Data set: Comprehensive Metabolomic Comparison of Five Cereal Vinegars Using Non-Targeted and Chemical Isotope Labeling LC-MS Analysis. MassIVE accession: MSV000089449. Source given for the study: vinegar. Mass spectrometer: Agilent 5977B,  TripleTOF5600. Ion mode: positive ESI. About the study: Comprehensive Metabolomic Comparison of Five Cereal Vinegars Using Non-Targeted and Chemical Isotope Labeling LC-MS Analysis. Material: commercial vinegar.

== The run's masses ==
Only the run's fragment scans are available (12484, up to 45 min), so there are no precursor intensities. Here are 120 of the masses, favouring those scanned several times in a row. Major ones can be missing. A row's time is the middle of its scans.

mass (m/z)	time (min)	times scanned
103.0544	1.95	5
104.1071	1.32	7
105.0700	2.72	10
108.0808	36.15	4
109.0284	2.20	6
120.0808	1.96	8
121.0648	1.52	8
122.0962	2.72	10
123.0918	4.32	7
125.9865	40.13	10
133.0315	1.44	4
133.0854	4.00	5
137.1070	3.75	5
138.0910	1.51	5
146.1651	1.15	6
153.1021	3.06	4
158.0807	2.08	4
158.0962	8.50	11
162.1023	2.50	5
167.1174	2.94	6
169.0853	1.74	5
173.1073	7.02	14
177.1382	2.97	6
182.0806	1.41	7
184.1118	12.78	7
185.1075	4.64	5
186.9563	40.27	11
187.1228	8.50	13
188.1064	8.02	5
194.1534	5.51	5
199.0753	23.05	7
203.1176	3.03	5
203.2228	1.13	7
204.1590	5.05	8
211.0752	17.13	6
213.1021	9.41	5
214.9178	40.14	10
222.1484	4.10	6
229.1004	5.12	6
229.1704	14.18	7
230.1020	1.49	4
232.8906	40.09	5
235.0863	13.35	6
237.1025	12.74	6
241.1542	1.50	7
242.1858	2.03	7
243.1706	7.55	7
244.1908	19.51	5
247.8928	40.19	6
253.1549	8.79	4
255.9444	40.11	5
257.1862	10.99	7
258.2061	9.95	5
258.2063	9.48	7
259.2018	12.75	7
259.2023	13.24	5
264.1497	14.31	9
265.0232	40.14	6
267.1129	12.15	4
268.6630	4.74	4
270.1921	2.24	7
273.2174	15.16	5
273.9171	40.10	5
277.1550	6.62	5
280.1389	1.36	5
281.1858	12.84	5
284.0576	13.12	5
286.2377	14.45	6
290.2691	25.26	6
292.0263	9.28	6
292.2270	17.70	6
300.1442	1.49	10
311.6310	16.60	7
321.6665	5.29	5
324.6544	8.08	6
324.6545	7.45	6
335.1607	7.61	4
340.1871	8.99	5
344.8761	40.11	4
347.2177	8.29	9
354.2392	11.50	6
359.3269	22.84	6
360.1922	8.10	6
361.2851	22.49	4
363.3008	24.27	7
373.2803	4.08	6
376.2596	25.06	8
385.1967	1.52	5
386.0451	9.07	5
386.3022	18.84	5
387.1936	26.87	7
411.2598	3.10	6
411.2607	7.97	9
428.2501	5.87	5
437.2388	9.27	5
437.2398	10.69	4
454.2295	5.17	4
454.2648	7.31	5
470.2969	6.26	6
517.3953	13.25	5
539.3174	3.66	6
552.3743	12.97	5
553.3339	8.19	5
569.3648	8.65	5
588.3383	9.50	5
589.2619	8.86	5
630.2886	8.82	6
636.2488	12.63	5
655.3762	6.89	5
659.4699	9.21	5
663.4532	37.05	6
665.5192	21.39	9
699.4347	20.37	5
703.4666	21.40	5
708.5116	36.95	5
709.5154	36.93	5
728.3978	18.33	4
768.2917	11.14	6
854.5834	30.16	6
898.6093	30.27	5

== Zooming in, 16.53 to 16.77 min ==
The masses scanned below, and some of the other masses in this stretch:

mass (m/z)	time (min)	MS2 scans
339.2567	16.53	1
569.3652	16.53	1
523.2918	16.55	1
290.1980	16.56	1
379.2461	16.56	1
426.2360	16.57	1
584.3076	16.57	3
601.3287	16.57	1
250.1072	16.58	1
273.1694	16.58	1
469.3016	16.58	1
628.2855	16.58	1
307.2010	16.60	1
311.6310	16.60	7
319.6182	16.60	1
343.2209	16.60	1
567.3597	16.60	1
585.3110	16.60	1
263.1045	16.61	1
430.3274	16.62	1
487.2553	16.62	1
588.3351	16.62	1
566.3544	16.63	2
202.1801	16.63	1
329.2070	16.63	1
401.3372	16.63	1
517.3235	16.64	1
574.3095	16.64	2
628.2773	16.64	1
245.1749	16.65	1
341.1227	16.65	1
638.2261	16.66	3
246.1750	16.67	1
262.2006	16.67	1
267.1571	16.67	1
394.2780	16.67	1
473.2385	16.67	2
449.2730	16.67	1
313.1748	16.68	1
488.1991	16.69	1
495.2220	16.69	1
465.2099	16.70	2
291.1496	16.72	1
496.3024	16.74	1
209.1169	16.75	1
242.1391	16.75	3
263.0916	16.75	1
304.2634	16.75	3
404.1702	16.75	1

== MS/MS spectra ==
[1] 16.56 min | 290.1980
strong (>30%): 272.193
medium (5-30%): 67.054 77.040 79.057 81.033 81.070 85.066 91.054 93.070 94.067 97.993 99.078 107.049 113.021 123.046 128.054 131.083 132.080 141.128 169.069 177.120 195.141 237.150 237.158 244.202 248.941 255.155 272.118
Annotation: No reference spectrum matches. Formula: undetermined. Small ions: 141.128 C9H17O+, 85.066 C5H9O+, 81.070 C6H9+, 67.054 C5H7+.

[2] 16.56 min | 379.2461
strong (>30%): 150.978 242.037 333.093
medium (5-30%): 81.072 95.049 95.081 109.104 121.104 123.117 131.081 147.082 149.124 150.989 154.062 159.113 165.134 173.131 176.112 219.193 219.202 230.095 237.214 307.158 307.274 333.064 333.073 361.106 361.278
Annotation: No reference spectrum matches. Formula: undetermined. Small ions: 131.081 C5H11N2O2+, 123.117 C9H15+.

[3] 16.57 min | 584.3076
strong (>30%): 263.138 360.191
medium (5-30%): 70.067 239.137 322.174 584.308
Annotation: Likely formula C30H41N5O7 ([M+H]+, ion C30H42N5O7+). Class: Polypeptides. This scan alone may not settle the call.
Fragment ions:
584.308: C30H42N5O7+ precursor
360.191: C19H26N3O4+

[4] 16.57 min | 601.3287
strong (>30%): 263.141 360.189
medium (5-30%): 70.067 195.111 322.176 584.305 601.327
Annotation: Tentative composition C30H45N6O7+.
Fragment ions:
584.305: C30H42N5O7+ (loss of NH3)
360.189: C14H26N5O6+
322.176: C16H24N3O4+
263.141: C14H19N2O3+

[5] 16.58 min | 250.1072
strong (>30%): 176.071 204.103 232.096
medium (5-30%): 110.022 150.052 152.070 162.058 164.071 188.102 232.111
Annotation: Likely formula C13H15NO4 ([M+H]+, ion C13H16NO4+).
Fragment ions:
232.096: C13H14NO3+ (loss of H2O)
204.103: C12H14NO2+ (loss of CH2O2)
176.071: C10H10NO2+ (loss of C3H6O2)
164.071: C9H10NO2+ (loss of C4H6O2)
152.070: C8H10NO2+ (loss of C5H6O2)

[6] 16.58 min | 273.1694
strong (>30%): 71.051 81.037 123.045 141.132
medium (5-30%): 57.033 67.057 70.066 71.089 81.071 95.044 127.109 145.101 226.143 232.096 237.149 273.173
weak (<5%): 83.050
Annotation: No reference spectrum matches. Formula: undetermined. Losses from the precursor: 2 H2O to 237.149. Small ions: 81.071 C6H9+, 70.066 C4H8N+, 57.033 C3H5O+.

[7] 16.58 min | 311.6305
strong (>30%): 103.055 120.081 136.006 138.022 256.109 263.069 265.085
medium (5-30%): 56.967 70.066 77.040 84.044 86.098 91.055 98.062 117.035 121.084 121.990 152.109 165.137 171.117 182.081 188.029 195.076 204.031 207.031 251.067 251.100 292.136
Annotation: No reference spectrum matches. Formula: undetermined. Small ions: 103.055 C8H7+, 91.055 C7H7+, 70.066 C4H8N+. Commonly read as 91.055 (benzyl or tropylium), though other structures fit.

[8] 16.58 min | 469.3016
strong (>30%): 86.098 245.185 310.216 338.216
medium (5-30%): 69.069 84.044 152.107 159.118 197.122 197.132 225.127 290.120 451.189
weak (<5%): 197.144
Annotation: Composition C23H41N4O6+; not identified further.
Fragment ions:
310.216: C21H28NO+
290.120: C10H18N4O6+•
245.185: C12H25N2O3+
225.127: C16H17O+
197.132: C15H17+
152.107: C9H14NO+
84.044: C4H6NO+
69.069: C5H9+

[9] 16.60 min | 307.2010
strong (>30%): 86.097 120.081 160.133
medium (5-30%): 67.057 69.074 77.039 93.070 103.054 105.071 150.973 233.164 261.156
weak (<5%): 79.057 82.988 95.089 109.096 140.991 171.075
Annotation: Likely formula C17H26N2O3 ([M+H]+, ion C17H27N2O3+). Class: Carboxylic acids and derivatives.
Fragment ions:
233.164: C14H21N2O+ (loss of C3H6O2)
171.075: C7H11N2O3+
160.133: C8H18NO2+
120.081: C8H10N+
105.071: C8H9+
103.054: C8H7+
93.070: C7H9+
86.097: C5H12N+
77.039: C6H5+
Candidates for C17H26N2O3 [M+H]+, with the chance of each:
CCOC(=O)C(CC(C)C)NC(=O)C(N)Cc1ccccc1 (in silico) (0.20)
none of these (0.80)

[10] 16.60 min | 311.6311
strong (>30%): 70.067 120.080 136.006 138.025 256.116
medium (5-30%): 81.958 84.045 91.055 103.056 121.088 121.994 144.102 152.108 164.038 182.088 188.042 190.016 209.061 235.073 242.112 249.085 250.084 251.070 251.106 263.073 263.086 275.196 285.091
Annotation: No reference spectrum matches. Formula: undetermined. Small ions: 91.055 C7H7+, 84.045 C4H6NO+. Commonly read as 84.045 (glutamate or glutamine fragment), though other structures fit.

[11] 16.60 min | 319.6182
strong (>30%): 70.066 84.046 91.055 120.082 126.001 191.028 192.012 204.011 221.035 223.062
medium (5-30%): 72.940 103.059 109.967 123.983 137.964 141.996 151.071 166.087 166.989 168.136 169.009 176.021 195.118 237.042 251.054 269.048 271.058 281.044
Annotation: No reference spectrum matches. Formula: undetermined. Small ions: 91.055 C7H7+, 70.066 C4H8N+. Commonly read as 91.055 (benzyl or tropylium), 70.066 (proline immonium), though other structures fit.

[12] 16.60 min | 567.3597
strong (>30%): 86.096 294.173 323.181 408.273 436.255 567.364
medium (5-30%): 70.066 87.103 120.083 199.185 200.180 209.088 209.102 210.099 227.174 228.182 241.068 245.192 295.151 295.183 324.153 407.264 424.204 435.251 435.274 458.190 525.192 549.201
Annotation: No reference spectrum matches. Formula: undetermined. Small ions: 86.096 C5H12N+, 70.066 C4H8N+. Commonly read as 86.096 (leucine or isoleucine immonium), 70.066 (proline immonium), though other structures fit.

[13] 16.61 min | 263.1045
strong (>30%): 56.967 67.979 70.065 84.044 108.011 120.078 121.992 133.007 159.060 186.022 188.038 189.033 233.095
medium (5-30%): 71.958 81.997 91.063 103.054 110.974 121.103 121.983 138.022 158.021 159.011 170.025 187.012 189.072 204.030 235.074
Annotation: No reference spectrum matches. Formula: undetermined. Losses from the precursor: C2H4 to 235.074, CH2O to 233.095, C3H9N to 204.030. Small ions: 103.054 C8H7+, 84.044 C4H6NO+, 70.065 C4H8N+. Commonly read as 84.044 (glutamate or glutamine fragment), 70.065 (proline immonium), though other structures fit.

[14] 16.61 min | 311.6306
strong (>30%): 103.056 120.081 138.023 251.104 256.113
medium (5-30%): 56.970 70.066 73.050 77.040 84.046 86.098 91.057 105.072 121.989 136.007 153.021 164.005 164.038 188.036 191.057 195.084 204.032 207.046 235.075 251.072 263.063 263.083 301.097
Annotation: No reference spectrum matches. Formula: undetermined. Small ions: 77.040 C6H5+, 70.066 C4H8N+. Commonly read as 70.066 (proline immonium), though other structures fit.

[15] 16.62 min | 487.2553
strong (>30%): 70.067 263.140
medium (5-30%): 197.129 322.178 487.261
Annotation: Composition C25H35N4O6+; not identified further.
Fragment ions:
487.261: C25H35N4O6+ precursor
263.140: C14H19N2O3+
197.129: C10H17N2O2+

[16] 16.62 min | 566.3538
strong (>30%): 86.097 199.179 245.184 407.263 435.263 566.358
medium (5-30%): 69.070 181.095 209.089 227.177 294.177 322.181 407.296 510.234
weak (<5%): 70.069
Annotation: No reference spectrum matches. Formula: undetermined. Small ions: 86.097 C5H12N+, 69.070 C5H9+. Commonly read as 86.097 (leucine or isoleucine immonium), though other structures fit.

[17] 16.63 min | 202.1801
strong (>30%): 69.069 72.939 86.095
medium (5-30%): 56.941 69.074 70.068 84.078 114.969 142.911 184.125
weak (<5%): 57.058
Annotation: Tentative composition C11H24NO2+. This spectrum alone may not be enough to confirm it.

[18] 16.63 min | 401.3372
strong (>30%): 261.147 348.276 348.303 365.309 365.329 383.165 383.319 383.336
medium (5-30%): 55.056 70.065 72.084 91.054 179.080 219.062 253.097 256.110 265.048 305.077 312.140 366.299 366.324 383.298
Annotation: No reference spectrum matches. Formula: undetermined. Losses from the precursor: H2O + NH3 to 366.299. Small ions: 91.054 C7H7+, 70.065 C4H8N+. Commonly read as 91.054 (benzyl or tropylium), though other structures fit.

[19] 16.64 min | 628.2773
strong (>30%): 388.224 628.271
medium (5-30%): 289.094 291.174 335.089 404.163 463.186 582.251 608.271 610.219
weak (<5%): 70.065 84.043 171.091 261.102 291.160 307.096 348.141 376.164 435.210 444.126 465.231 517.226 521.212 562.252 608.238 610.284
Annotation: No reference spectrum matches. Formula: undetermined. Losses from the precursor: HF to 608.271. Small ions: 70.065 C4H8N+.

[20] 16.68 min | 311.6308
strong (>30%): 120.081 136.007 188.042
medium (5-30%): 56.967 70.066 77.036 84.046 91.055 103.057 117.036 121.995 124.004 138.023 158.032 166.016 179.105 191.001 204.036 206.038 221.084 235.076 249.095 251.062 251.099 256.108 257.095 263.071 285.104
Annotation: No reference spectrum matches. Formula: undetermined. Small ions: 91.055 C7H7+, 70.066 C4H8N+. Commonly read as 91.055 (benzyl or tropylium), 70.066 (proline immonium), though other structures fit.

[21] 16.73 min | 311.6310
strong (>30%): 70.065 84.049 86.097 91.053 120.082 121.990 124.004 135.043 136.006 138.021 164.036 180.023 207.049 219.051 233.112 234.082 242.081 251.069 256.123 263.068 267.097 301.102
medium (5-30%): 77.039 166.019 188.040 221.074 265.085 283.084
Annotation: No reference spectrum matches. Formula: undetermined. Small ions: 86.097 C5H12N+, 77.039 C6H5+, 70.065 C4H8N+. Commonly read as 86.097 (leucine or isoleucine immonium), 70.065 (proline immonium), though other structures fit.

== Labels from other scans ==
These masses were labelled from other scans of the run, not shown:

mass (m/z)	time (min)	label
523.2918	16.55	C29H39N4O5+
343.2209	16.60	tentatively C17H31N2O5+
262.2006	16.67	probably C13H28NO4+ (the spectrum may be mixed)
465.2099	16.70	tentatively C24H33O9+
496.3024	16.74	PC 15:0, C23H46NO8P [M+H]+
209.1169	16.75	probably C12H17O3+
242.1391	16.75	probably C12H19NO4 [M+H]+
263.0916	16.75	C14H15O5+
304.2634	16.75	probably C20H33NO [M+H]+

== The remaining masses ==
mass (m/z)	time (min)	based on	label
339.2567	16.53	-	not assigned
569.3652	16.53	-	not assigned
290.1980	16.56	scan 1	not assigned
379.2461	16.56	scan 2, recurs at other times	not assigned (perhaps background, or a peak's tail)
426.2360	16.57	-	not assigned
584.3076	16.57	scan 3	probably C30H41N5O7 [M+H]+
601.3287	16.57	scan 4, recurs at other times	tentatively C30H45N6O7+ (perhaps background, or a peak's tail)
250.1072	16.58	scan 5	probably C13H15NO4 [M+H]+
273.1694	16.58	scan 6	not assigned
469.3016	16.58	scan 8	C23H41N4O6+
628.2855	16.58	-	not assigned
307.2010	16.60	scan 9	probably C17H26N2O3 [M+H]+
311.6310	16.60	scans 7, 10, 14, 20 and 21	not assigned
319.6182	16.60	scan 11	not assigned
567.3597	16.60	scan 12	not assigned
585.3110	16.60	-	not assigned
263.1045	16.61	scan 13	not assigned
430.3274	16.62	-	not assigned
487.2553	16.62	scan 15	C25H35N4O6+
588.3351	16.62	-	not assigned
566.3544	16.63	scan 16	not assigned
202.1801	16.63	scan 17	tentatively C11H24NO2+
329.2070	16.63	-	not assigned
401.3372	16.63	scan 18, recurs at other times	not assigned (perhaps background, or a peak's tail)
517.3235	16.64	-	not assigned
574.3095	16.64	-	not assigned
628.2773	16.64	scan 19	not assigned
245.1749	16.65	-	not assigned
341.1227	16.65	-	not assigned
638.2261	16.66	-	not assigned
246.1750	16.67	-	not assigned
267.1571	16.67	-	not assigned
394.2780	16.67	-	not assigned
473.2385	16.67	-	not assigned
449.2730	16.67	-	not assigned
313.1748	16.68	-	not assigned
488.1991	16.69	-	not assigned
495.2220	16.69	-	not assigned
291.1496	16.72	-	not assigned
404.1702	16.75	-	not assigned